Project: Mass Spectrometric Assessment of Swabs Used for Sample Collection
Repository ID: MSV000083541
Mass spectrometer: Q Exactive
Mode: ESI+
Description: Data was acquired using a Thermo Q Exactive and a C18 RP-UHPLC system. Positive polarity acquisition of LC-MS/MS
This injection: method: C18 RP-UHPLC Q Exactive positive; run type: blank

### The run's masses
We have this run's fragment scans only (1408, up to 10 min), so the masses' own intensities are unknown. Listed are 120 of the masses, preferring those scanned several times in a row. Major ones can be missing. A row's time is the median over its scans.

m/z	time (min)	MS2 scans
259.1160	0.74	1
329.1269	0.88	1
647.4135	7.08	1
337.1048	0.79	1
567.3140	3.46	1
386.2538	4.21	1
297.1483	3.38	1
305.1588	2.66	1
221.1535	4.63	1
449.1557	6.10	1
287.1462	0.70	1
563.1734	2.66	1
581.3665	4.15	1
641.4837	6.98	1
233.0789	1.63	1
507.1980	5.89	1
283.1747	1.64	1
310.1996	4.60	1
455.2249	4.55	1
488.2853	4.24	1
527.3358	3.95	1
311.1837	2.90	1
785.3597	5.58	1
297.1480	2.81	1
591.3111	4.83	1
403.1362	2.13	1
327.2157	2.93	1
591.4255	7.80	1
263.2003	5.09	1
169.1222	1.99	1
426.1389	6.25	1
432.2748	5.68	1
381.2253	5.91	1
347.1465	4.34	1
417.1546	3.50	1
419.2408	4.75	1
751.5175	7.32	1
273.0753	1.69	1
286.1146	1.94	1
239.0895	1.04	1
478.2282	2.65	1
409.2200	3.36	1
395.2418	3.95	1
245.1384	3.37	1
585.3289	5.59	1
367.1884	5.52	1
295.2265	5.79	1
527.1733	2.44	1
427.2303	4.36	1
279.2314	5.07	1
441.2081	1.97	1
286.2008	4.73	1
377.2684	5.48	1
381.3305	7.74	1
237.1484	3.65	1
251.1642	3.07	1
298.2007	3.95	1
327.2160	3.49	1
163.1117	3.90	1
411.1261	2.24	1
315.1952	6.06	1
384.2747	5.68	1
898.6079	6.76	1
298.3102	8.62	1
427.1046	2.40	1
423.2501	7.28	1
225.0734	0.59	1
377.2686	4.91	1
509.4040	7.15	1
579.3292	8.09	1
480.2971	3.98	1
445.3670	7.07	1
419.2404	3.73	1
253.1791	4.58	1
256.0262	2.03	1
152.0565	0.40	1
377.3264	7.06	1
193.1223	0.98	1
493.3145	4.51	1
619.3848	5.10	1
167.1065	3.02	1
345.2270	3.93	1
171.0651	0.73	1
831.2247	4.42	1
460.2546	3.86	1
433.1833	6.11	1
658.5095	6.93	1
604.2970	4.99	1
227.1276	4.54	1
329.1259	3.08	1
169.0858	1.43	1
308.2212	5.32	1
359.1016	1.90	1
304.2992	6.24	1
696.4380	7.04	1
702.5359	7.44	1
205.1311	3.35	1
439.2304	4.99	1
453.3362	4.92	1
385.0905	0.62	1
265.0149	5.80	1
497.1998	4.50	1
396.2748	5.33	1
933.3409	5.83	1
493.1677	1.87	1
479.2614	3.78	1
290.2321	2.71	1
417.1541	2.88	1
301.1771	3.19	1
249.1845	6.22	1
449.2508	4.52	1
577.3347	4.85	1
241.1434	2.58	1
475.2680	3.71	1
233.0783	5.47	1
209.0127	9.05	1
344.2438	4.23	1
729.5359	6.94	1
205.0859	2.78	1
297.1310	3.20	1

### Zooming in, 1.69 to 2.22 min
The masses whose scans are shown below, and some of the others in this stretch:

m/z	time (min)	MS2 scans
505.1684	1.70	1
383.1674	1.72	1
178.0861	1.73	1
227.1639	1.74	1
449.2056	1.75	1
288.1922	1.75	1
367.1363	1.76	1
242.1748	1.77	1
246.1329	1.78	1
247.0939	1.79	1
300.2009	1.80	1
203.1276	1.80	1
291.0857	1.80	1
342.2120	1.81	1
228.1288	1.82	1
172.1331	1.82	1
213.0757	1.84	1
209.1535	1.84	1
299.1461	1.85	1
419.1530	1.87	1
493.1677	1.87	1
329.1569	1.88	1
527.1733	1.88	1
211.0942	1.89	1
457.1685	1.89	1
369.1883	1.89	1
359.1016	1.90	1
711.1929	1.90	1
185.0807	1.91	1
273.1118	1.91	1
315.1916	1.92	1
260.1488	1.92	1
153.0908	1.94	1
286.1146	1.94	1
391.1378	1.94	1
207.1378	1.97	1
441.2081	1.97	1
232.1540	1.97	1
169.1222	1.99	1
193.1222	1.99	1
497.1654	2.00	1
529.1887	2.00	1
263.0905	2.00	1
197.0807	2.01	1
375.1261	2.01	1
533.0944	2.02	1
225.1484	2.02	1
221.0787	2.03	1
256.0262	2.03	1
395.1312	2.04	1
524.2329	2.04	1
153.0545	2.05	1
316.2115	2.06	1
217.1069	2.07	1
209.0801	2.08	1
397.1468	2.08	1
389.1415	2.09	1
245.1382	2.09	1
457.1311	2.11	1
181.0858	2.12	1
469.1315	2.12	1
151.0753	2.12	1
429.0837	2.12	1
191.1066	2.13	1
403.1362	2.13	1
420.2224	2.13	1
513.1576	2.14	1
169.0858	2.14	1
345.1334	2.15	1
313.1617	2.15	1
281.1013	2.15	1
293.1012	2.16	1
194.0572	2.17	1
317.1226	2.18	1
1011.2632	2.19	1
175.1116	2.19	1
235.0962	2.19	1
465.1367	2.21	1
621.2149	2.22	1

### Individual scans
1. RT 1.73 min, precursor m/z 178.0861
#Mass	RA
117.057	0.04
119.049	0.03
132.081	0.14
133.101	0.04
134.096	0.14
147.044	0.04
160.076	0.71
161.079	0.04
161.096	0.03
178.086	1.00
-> Likely formula C10H11NO2 ([M+H]+, ion C10H12NO2+). (p = 0.86).
Peak assignments:
119.049: C8H7O+ (loss of C2H5NO)
132.081: C9H10N+ (loss of CH2O2)
134.096: C9H12N+ (loss of CO2)
147.044: C9H7O2+ (loss of CH5N)
160.076: C10H10NO+ (loss of H2O)
178.086: precursor
Chance of each structure for C10H11NO2 [M+H]+:
CN1CC23CC1C=CC2=CC(=O)O3, p=6%
3-(methylaminomethyl)-3H-2-benzofuran-1-one, CNCC1OC(=O)c2ccccc21, p=6%
not listed, p=88%

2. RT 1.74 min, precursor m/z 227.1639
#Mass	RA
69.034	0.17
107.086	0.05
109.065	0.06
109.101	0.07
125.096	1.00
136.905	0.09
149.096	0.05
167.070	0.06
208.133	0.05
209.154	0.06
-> Composition C13H23O3+; not identified further. (p = 1.00).
Peak assignments:
69.034: C4H5O+
107.086: C8H11+
109.065: C7H9O+
109.101: C8H13+
149.096: C10H13O+
209.154: C13H21O2+ (loss of H2O)

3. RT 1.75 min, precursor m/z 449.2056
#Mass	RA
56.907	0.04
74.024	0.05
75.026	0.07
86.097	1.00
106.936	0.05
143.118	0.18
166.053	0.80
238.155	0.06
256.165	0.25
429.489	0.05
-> Likely formula C18H32N4O7S ([M+H]+, ion C18H33N4O7S+). (p = 0.96). Class: Polypeptides.
Peak assignments:
74.024: C2H4NO2+
75.026: C3H7S+
86.097: C5H12N+
143.118: C7H15N2O+
166.053: C5H12NO3S+
238.155: C12H20N3O2+
256.165: C12H22N3O3+
Chance of each structure for C18H32N4O7S [M+H]+:
CC(=O)NC(C)C(=O)NCC(=O)NC(CC(C)C)C(=O)NC(CCS(C)=O)C(=O)O (in silico), p=6%
CCC(C)C(NC(=O)CNC(=O)C(C)NC(C)=O)C(=O)NC(CCS(C)=O)C(=O)O (in silico), p=4%
not listed, p=90%

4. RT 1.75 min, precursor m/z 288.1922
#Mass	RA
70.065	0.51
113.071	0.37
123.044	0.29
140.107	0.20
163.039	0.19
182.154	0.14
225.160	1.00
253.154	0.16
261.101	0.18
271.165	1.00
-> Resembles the [M+H]+ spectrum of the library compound (CC(CO)NC(CCCNC(N)=O)C(=O)O, m/z 234.1448); the precursor differs by +C4H6. Likely C13H25N3O4, observed as [M+H]+. Treat the relationship as a lead only.
Peak assignments:
70.065: C4H8N+
113.071: C5H9N2O+
140.107: C8H14NO+
182.154: C11H20NO+
225.160: C12H21N2O2+ (loss of CH5NO2)
253.154: C13H21N2O3+ (loss of H2O + NH3)
271.165: C13H23N2O4+ (loss of NH3)

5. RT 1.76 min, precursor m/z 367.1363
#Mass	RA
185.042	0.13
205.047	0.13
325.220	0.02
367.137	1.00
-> Composition C16H24NaO8+; not identified further. (p = 0.96).
Peak assignments:
185.042: C6H10NaO5+
205.047: C9H10NaO4+
367.137: precursor

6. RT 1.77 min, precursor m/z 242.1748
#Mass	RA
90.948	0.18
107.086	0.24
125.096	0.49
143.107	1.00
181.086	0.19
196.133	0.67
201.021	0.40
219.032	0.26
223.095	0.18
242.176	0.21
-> Composition C13H24NO3+; not identified further. (p = 0.93).
Peak assignments:
107.086: C8H11+
143.107: C8H15O2+ (loss of C5H9NO)
196.133: C11H18NO2+ (loss of C2H6O)
242.176: precursor

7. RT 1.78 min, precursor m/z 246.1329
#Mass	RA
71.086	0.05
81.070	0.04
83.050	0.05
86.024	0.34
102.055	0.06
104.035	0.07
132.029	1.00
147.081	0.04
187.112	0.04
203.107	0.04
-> Likely formula C11H19NO5 ([M+H]+, ion C11H20NO5+). (p = 0.89). Class: Carboxylic acids and derivatives.
Peak assignments:
71.086: C5H11+
81.070: C6H9+
83.050: C5H7O+
86.024: C3H4NO2+
102.055: C4H8NO2+
104.035: C3H6NO3+
132.029: C4H6NO4+
147.081: C10H11O+
Chance of each structure for C11H19NO5 [M+H]+:
CCCCCC(=O)CC(NCC(=O)O)C(=O)O (in silico), p=11%
not listed, p=89%

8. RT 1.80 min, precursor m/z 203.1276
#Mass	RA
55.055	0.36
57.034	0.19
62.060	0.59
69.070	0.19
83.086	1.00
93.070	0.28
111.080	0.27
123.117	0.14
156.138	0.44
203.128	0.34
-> Composition C10H19O4+; not identified further. (p = 0.99).
Peak assignments:
55.055: C4H7+
57.034: C3H5O+
69.070: C5H9+
83.086: C6H11+
93.070: C7H9+
111.080: C7H11O+ (loss of C3H8O3)
123.117: C9H15+ (loss of CH4O4)
203.128: precursor

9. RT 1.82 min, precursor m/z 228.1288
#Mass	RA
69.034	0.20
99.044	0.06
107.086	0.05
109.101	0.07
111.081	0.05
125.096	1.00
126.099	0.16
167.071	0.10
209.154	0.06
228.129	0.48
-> No formula scored well. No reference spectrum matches.

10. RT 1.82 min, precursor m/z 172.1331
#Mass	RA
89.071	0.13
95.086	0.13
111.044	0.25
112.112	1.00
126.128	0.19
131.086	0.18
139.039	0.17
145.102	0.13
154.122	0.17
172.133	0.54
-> Composition C9H18NO2+; not identified further. (p = 0.97).
Peak assignments:
95.086: C7H11+ (loss of C2H7NO2)
112.112: C7H14N+ (loss of C2H4O2)
126.128: C8H16N+ (loss of CH2O2)
154.122: C9H16NO+ (loss of H2O)
172.133: precursor

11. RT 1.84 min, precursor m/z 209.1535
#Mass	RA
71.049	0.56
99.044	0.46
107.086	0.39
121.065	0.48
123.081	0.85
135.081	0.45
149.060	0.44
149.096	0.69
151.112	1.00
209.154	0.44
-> Composition C13H21O2+; not identified further. (p = 1.00).
Peak assignments:
71.049: C4H7O+
99.044: C5H7O2+
107.086: C8H11+
121.065: C8H9O+ (loss of C5H12O)
149.096: C10H13O+ (loss of C3H8O)
151.112: C10H15O+ (loss of C3H6O)
209.154: precursor

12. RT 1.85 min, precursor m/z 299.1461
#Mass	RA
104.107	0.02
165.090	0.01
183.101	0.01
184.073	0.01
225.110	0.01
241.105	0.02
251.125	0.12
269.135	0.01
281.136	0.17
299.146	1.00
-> Likely formula C13H24O6 ([M+Na]+, ion C13H24NaO6+). (p = 0.94).
Peak assignments:
165.090: C10H13O2+
183.101: C10H15O3+
225.110: C10H18NaO4+ (loss of C3H6O2)
241.105: C10H18NaO5+ (loss of C3H6O)
251.125: C12H20NaO4+ (loss of CH4O2)
281.136: C13H22NaO5+ (loss of H2O)
299.146: precursor

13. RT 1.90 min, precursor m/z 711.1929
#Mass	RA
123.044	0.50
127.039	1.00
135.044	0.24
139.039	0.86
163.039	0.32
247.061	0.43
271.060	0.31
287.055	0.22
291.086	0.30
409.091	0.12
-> Likely formula C35H34O16 ([M+H]+, ion C35H35O16+). (p = 0.95). Class: Flavonoids.
Peak assignments:
123.044: C7H7O2+
127.039: C6H7O3+
135.044: C8H7O2+
139.039: C7H7O3+
163.039: C9H7O3+
271.060: C15H11O5+
287.055: C15H11O6+
291.086: C15H15O6+
409.091: C22H17O8+
Chance of each structure for C35H34O16 [M+H]+:
Oc1cc(O)c2c(c1)OC(c1ccc(O)c(O)c1)C(OC1OCC(O)C(O)C1O)C2c1c(O)cc(O)c2c1OC(c1ccc(O)c(O)c1)C(O)C2 (in silico), p=16%
Oc1cc(O)c2c(c1)OC(c1ccc(O)c(O)c1)C(O)C2c1c(OC2OCC(O)C(O)C2O)cc(O)c2c1OC(c1ccc(O)c(O)c1)C(O)C2, p=6%
not listed, p=78%

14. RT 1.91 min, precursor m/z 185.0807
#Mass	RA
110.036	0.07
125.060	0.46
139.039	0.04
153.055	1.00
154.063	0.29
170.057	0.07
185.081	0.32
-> [M+H]+ of 3,4,5-Trimethoxyphenol (C9H12O4); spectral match. COc1cc(O)cc(OC)c1OC. (Benzenoids / Phenols).
Peak assignments:
125.060: C7H9O2+ (loss of C2H4O2)
139.039: C7H7O3+ (loss of C2H6O)
153.055: C8H9O3+ (loss of CH4O)
154.063: C8H10O3+•
185.081: precursor

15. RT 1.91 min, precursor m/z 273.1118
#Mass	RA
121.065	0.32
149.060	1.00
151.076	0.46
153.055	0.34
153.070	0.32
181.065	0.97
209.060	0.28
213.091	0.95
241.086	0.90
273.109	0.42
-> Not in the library, but it fragments like Rhapontigenin (COc1ccc(C=Cc2cc(O)cc(O)c2)cc1O) offset by +14.0157 = +CH2. Ion C16H17O4+, neutral C16H16O4. Likely change: one more CH2 (methylated form or homolog). The link is tentative.
Peak assignments:
121.065: C8H9O+
149.060: C9H9O2+
151.076: C9H11O2+
153.070: C12H9+
181.065: C13H9O+ (loss of C3H8O3)
209.060: C14H9O2+
213.091: C14H13O2+ (loss of C2H4O2)
241.086: C15H13O3+ (loss of CH4O)
273.109: precursor

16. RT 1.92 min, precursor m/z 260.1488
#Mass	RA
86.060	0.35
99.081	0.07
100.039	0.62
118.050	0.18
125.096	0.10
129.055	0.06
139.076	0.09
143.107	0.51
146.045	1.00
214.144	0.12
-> Likely formula C12H21NO5 ([M+H]+, ion C12H22NO5+). (p = 0.92).
Peak assignments:
86.060: C4H8NO+
99.081: C6H11O+
100.039: C4H6NO2+
118.050: C4H8NO3+
129.055: C6H9O3+
139.076: C8H11O2+
143.107: C8H15O2+
146.045: C5H8NO4+
214.144: C11H20NO3+ (loss of CH2O2)

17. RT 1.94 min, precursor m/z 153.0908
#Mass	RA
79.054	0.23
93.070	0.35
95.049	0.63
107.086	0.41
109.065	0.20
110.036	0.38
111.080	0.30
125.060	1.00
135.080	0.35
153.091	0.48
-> Composition C9H13O2+; not identified further. (p = 1.00).
Peak assignments:
79.054: C6H7+ (loss of C3H6O2)
93.070: C7H9+ (loss of C2H4O2)
95.049: C6H7O+ (loss of C3H6O)
107.086: C8H11+ (loss of CH2O2)
109.065: C7H9O+ (loss of C2H4O)
110.036: C6H6O2+•
111.080: C7H11O+ (loss of C2H2O)
125.060: C7H9O2+ (loss of C2H4)
153.091: precursor

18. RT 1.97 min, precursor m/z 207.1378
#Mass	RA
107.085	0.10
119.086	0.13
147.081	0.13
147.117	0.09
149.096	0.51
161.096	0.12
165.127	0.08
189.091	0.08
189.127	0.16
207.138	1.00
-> Composition C13H19O2+; not identified further. (p = 1.00).
Peak assignments:
107.085: C8H11+
119.086: C9H11+ (loss of C4H8O2)
147.081: C10H11O+ (loss of C3H8O)
147.117: C11H15+ (loss of C2H4O2)
149.096: C10H13O+ (loss of C3H6O)
161.096: C11H13O+ (loss of C2H6O)
165.127: C11H17O+ (loss of C2H2O)
189.127: C13H17O+ (loss of H2O)
207.138: precursor

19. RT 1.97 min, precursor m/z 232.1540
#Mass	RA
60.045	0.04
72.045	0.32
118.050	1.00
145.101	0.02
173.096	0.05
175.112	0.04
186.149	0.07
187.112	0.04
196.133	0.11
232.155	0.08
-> Composition C11H22NO4+; not identified further. (p = 0.99).
Peak assignments:
72.045: C3H6NO+
118.050: C4H8NO3+
186.149: C10H20NO2+ (loss of CH2O2)
196.133: C11H18NO2+ (loss of 2 H2O)
232.155: precursor

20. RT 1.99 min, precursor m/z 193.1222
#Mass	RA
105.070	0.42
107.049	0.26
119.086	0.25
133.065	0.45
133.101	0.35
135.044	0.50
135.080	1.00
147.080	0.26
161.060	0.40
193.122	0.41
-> Composition C12H17O2+; not identified further. (p = 1.00).
Peak assignments:
105.070: C8H9+ (loss of C4H8O2)
107.049: C7H7O+ (loss of C5H10O)
119.086: C9H11+ (loss of C3H6O2)
133.065: C9H9O+ (loss of C3H8O)
133.101: C10H13+ (loss of C2H4O2)
135.044: C8H7O2+ (loss of C4H10)
147.080: C10H11O+ (loss of C2H6O)
193.122: precursor
Chance of each structure for C12H18O3 [M+H-H2O]+:
Jasmonic acid, CCC=CCC1C(=O)CCC1CC(=O)O, p=11%
not listed, p=89%

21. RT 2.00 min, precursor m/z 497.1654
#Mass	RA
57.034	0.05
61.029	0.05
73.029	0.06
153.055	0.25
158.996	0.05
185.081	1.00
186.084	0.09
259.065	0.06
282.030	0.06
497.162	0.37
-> By mass alone: 153.055 C8H9O3+, 73.029 C3H5O2+, 57.034 C3H5O+. No formula scored well. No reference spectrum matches.

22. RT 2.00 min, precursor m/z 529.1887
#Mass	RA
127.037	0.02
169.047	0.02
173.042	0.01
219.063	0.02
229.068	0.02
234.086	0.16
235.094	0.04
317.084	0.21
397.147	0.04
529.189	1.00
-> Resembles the [M+Na]+ spectrum of a known compound (COc1cc(OC2OC(COC3OCC(O)(CO)C3O)C(O)C(O)C2O)cc(OC)c1O, m/z 487.1422); the precursor differs by +C3H6. Likely C22H34O13, observed as [M+Na]+. Treat the relationship as a lead only.
Peak assignments:
127.037: C4H8NaO3+
219.063: C10H12NaO4+
234.086: C11H15NaO4+•
235.094: C11H16NaO4+
317.084: C11H18NaO9+
397.147: C17H26NaO9+
529.189: precursor

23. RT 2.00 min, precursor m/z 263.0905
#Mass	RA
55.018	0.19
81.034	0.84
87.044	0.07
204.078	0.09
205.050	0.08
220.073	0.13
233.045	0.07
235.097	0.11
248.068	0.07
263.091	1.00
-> Composition C14H15O5+; not identified further. (p = 0.99).
Peak assignments:
55.018: C3H3O+
81.034: C5H5O+
87.044: C4H7O2+
204.078: C12H12O3+•
205.050: C11H9O4+ (loss of C3H6O)
220.073: C12H12O4+•
233.045: C12H9O5+ (loss of C2H6)
235.097: C13H15O4+ (loss of CO)
263.091: precursor
Chance of each structure for C14H14O5 [M+H]+:
5-[(3,4,5-trimethoxyphenyl)methylidene]furan-2-one, COc1cc(C=C2C=CC(=O)O2)cc(OC)c1OC, p=13%
not listed, p=87%

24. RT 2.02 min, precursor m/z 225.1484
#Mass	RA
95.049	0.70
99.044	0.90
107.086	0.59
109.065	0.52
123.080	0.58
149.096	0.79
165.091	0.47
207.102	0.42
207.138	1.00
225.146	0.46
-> Likely formula C13H20O3 ([M+H]+, ion C13H21O3+). (p = 0.88).
Peak assignments:
95.049: C6H7O+
99.044: C5H7O2+
107.086: C8H11+
109.065: C7H9O+
149.096: C10H13O+ (loss of C3H8O2)
165.091: C10H13O2+ (loss of C3H8O)
207.138: C13H19O2+ (loss of H2O)
225.146: precursor

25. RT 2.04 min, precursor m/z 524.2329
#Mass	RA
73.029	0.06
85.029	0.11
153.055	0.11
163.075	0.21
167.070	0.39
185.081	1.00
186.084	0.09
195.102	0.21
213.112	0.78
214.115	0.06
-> Comes out with scan 22, and the two masses fit one molecule, C22H34O13, as [M+Na]+ there and [M+NH4]+ here. The ion is then C22H38NO13+.
Peak assignments:
73.029: C3H5O2+
85.029: C4H5O2+
153.055: C8H9O3+
163.075: C10H11O2+
167.070: C9H11O3+
185.081: C9H13O4+
195.102: C11H15O3+
213.112: C11H17O4+

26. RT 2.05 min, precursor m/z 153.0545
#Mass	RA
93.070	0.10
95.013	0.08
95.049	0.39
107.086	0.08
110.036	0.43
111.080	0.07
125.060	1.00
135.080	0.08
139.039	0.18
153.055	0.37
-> Composition C8H9O3+; not identified further. (p = 1.00).
Peak assignments:
95.013: C5H3O2+ (loss of C3H6O)
95.049: C6H7O+ (loss of C2H2O2)
110.036: C6H6O2+•
125.060: C7H9O2+ (loss of CO)
139.039: C7H7O3+ (loss of CH2)
153.055: precursor

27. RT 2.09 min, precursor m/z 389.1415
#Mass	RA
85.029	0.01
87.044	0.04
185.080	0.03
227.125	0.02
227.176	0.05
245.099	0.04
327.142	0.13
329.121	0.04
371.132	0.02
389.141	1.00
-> Likely formula C15H26O10 ([M+Na]+, ion C15H26NaO10+). (p = 0.92).
Peak assignments:
85.029: C4H5O2+
87.044: C4H7O2+
185.080: C9H13O4+
227.125: C10H20NaO4+
245.099: C9H18NaO6+
327.142: C14H24NaO7+ (loss of CH2O3)
329.121: C13H22NaO8+ (loss of C2H4O2)
371.132: C15H24NaO9+ (loss of H2O)
389.141: precursor
Chance of each structure for C15H26O10 [M+Na]+:
CC(C)OC1OC(COC(=O)CC(C)(O)CC(=O)O)C(O)C(O)C1O, p=10%
CC(C)OC1OC(CO)C(OC(=O)CC(C)(O)CC(=O)O)C(O)C1O, p=4%
not listed, p=86%

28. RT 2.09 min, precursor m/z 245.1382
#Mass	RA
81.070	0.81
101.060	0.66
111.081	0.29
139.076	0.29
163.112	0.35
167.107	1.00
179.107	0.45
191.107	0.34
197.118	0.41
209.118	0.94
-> Composition C12H21O5+; not identified further. (p = 1.00).
Peak assignments:
81.070: C6H9+
101.060: C5H9O2+
111.081: C7H11O+
139.076: C8H11O2+
163.112: C11H15O+
167.107: C10H15O2+ (loss of C2H6O3)
179.107: C11H15O2+
191.107: C12H15O2+ (loss of 3 H2O)
197.118: C11H17O3+ (loss of CH4O2)
209.118: C12H17O3+ (loss of 2 H2O)

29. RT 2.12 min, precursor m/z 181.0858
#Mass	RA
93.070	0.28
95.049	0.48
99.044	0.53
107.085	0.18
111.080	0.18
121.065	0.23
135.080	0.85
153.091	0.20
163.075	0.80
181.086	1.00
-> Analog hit: 3,4-dihydroxyphenylglycol | OCC(O)c1ccc(O)c(O)c1 | [M+H-H2O]+ | delta +28.0313 | +C2H4. Ion formula C10H13O3+. The link is tentative.
Peak assignments:
93.070: C7H9+ (loss of C3H4O3)
95.049: C6H7O+ (loss of C4H6O2)
107.085: C8H11+ (loss of C2H2O3)
111.080: C7H11O+ (loss of C3H2O2)
121.065: C8H9O+ (loss of C2H4O2)
153.091: C9H13O2+ (loss of CO)
163.075: C10H11O2+ (loss of H2O)
181.086: precursor

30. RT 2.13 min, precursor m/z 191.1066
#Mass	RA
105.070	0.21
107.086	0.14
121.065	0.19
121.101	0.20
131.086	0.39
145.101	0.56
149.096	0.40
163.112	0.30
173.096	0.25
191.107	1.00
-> Composition C12H15O2+; not identified further. (p = 1.00).
Peak assignments:
105.070: C8H9+ (loss of C4H6O2)
107.086: C8H11+ (loss of C4H4O2)
121.065: C8H9O+ (loss of C4H6O)
131.086: C10H11+ (loss of C2H4O2)
145.101: C11H13+ (loss of CH2O2)
149.096: C10H13O+ (loss of C2H2O)
163.112: C11H15O+ (loss of CO)
173.096: C12H13O+ (loss of H2O)
191.107: precursor

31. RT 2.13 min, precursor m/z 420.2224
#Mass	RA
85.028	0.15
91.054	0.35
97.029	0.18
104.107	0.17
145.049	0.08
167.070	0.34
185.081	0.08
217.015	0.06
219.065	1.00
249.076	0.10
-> Best ion formula, uncertain: C19H34NO9+. (p = 0.54).
Peak assignments:
85.028: C4H5O2+
91.054: C7H7+
97.029: C5H5O2+
104.107: C5H14NO+
145.049: C6H9O4+
167.070: C9H11O3+
185.081: C9H13O4+
219.065: C12H11O4+

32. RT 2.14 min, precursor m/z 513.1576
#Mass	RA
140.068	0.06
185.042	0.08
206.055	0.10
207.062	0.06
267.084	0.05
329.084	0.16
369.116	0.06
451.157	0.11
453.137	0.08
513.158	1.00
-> Likely formula C21H30O13 ([M+Na]+, ion C21H30NaO13+). (p = 0.98). Class: Saccharolipids.
Peak assignments:
185.042: C6H10NaO5+
206.055: C9H11NaO4+•
207.062: C9H12NaO4+
267.084: C11H16NaO6+
329.084: C12H18NaO9+
369.116: C15H22NaO9+
451.157: C20H28NaO10+ (loss of CH2O3)
453.137: C19H26NaO11+ (loss of C2H4O2)
513.158: precursor
Chance of each structure for C21H30O13 [M+Na]+:
COc1cc(CO)cc(OC)c1OC1OC(COC(=O)CC(C)(O)CC(=O)O)C(O)C(O)C1O (in silico), p=15%
COc1cc(OC2OC(COC(=O)CC(C)(O)CC(=O)O)C(O)C(O)C2O)cc(OC)c1OC (in silico), p=6%
not listed, p=79%

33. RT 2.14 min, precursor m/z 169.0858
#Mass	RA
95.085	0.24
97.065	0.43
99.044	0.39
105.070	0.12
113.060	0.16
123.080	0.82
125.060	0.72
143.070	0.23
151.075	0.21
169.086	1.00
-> Likely formula C9H12O3 ([M+H]+, ion C9H13O3+). (p = 0.74).
Peak assignments:
95.085: C7H11+ (loss of C2H2O3)
97.065: C6H9O+ (loss of C3H4O2)
99.044: C5H7O2+ (loss of C4H6O)
105.070: C8H9+ (loss of CH2O2 + H2O)
113.060: C6H9O2+ (loss of C3H4O)
125.060: C7H9O2+ (loss of C2H4O)
143.070: C7H11O3+ (loss of C2H2)
151.075: C9H11O2+ (loss of H2O)
169.086: precursor
Chance of each structure for C9H12O3 [M+H]+:
Epoxyoxophorone, CC1(C)CC(=O)C2OC2(C)C1=O, p=5%
2-ethylidene-3-(2-oxoethyl)pentanedial, CC=C(C=O)C(CC=O)CC=O, p=5%
Salinilactone F, CCCC(=O)C12CC1COC2=O, p=4%
not listed, p=86%

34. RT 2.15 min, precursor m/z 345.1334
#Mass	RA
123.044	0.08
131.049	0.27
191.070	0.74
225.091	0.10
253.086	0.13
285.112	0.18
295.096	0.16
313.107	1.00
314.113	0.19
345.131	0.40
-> Composition C19H21O6+; not identified further. (p = 0.99).
Peak assignments:
123.044: C7H7O2+
131.049: C9H7O+
191.070: C11H11O3+
225.091: C15H13O2+
253.086: C16H13O3+ (loss of C3H8O3)
285.112: C17H17O4+ (loss of C2H4O2)
295.096: C18H15O4+
313.107: C18H17O5+ (loss of CH4O)
345.131: precursor

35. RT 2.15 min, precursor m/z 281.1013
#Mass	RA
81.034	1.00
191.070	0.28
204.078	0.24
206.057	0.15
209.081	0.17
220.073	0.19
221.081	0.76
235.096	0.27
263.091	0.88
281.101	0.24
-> Composition C14H17O6+; not identified further. (p = 0.99).
Peak assignments:
81.034: C5H5O+
191.070: C11H11O3+ (loss of C3H6O3)
204.078: C12H12O3+•
206.057: C11H10O4+•
209.081: C11H13O4+ (loss of C3H4O2)
220.073: C12H12O4+•
221.081: C12H13O4+ (loss of C2H4O2)
235.096: C13H15O4+ (loss of CH2O2)
263.091: C14H15O5+ (loss of H2O)
281.101: precursor

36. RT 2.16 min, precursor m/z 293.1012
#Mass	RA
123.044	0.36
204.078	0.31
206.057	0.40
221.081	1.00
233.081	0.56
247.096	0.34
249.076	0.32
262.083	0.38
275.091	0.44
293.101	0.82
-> Best ion formula, uncertain: C15H17O6+. This ion alone may not settle the call. (p = 0.66).
Peak assignments:
123.044: C7H7O2+
204.078: C12H12O3+•
206.057: C11H10O4+•
221.081: C12H13O4+ (loss of C3H4O2)
233.081: C13H13O4+ (loss of C2H4O2)
247.096: C14H15O4+ (loss of CH2O2)
249.076: C13H13O5+ (loss of C2H4O)
262.083: C14H14O5+•
275.091: C15H15O5+ (loss of H2O)
293.101: precursor

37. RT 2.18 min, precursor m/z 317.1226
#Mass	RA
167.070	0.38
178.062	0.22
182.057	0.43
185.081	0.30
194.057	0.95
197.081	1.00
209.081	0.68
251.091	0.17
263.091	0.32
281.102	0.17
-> Likely formula C14H20O8 ([M+H]+, ion C14H21O8+). (p = 0.97).
Peak assignments:
167.070: C9H11O3+
178.062: C10H10O3+•
182.057: C9H10O4+•
185.081: C9H13O4+
194.057: C10H10O4+•
197.081: C10H13O4+
209.081: C11H13O4+
251.091: C13H15O5+
263.091: C14H15O5+ (loss of 3 H2O)
281.102: C14H17O6+ (loss of 2 H2O)

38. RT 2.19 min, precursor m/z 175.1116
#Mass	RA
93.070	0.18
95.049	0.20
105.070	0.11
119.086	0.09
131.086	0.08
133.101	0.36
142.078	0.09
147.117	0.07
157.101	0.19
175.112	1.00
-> Composition C12H15O+; not identified further. (p = 1.00).
Peak assignments:
93.070: C7H9+ (loss of C5H6O)
95.049: C6H7O+ (loss of C6H8)
105.070: C8H9+ (loss of C4H6O)
119.086: C9H11+ (loss of C3H4O)
131.086: C10H11+ (loss of C2H4O)
133.101: C10H13+ (loss of C2H2O)
142.078: C11H10+•
147.117: C11H15+ (loss of CO)
157.101: C12H13+ (loss of H2O)
175.112: precursor

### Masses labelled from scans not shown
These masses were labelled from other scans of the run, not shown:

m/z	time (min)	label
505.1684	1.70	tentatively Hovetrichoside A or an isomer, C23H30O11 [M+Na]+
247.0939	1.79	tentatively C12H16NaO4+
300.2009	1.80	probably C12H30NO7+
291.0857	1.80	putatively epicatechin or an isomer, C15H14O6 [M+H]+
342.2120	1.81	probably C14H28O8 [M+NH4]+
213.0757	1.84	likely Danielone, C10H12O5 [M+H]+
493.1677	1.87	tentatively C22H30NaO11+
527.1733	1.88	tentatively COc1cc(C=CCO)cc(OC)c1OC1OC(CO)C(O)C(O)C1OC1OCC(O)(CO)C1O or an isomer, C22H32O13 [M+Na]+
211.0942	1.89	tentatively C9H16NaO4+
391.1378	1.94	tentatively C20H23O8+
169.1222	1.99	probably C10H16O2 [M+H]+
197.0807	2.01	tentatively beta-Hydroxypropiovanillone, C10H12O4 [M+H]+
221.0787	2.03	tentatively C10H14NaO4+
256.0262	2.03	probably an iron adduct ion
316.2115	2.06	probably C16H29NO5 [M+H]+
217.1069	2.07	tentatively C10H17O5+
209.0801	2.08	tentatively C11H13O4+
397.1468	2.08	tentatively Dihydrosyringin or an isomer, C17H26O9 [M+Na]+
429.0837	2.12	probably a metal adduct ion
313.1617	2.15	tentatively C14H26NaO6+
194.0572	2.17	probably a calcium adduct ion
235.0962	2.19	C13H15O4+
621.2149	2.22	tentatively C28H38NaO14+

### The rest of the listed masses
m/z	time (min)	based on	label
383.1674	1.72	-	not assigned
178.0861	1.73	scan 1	probably C10H11NO2 [M+H]+
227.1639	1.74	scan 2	C13H23O3+
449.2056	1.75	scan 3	probably C18H32N4O7S [M+H]+
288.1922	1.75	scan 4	probably C13H25N3O4 [M+H]+
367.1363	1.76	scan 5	C16H24NaO8+
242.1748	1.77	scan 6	C13H24NO3+
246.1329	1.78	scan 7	probably C11H19NO5 [M+H]+
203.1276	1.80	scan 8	C10H19O4+
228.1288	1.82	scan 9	not assigned
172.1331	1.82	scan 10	C9H18NO2+
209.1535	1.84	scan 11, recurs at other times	C13H21O2+ (perhaps background, or a peak's tail)
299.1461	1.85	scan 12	probably C13H24O6 [M+Na]+
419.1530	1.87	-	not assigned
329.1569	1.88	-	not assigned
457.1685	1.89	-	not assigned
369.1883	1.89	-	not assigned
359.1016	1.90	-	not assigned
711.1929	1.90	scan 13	probably C35H34O16 [M+H]+
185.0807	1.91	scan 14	putatively 3,4,5-Trimethoxyphenol, C9H12O4 [M+H]+
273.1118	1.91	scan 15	C16H17O4+
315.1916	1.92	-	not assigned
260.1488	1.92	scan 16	probably C12H21NO5 [M+H]+
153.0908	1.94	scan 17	C9H13O2+
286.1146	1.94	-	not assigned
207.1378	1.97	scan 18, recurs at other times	C13H19O2+ (perhaps background, or a peak's tail)
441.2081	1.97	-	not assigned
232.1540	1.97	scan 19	C11H22NO4+
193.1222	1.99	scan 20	C12H17O2+
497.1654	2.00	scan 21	not assigned
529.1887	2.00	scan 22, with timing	probably [M+Na]+ of the molecule that gives 524.2329 (C22H34O13)
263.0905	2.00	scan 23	C14H15O5+
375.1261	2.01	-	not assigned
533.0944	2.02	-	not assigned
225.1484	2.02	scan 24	probably C13H20O3 [M+H]+
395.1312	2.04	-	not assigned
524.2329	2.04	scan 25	probably C22H34O13 [M+NH4]+
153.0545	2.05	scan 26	C8H9O3+
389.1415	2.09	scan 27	probably C15H26O10 [M+Na]+
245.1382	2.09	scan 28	C12H21O5+
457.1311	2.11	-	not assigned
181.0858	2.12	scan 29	C10H13O3+
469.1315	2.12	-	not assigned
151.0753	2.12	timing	probably [M+H-H2O]+ of the molecule that gives 169.0858 (C9H12O3)
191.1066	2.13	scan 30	C12H15O2+
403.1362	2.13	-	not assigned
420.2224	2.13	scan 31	tentatively C19H34NO9+
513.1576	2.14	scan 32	probably C21H30O13 [M+Na]+
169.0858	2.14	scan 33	probably C9H12O3 [M+H]+
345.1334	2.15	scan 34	C19H21O6+
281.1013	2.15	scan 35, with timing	probably [M+H-2H2O]+ of the molecule that gives 317.1226 (C14H20O8)
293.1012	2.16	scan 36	tentatively C15H17O6+
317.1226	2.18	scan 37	probably C14H20O8 [M+H]+
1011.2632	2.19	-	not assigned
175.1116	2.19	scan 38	C12H15O+
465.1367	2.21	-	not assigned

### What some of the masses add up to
- At 2.04 min, 2 masses probably come from one molecule, C22H34O13: 524.2329 [M+NH4]+ and 529.1887 [M+Na]+.
- At 2.14 min, 2 masses probably come from one molecule, C9H12O3: 169.0858 [M+H]+ and 151.0753 [M+H-H2O]+.
- At 2.18 min, 2 masses probably come from one molecule, C14H20O8: 317.1226 [M+H]+ and 281.1013 [M+H-2H2O]+.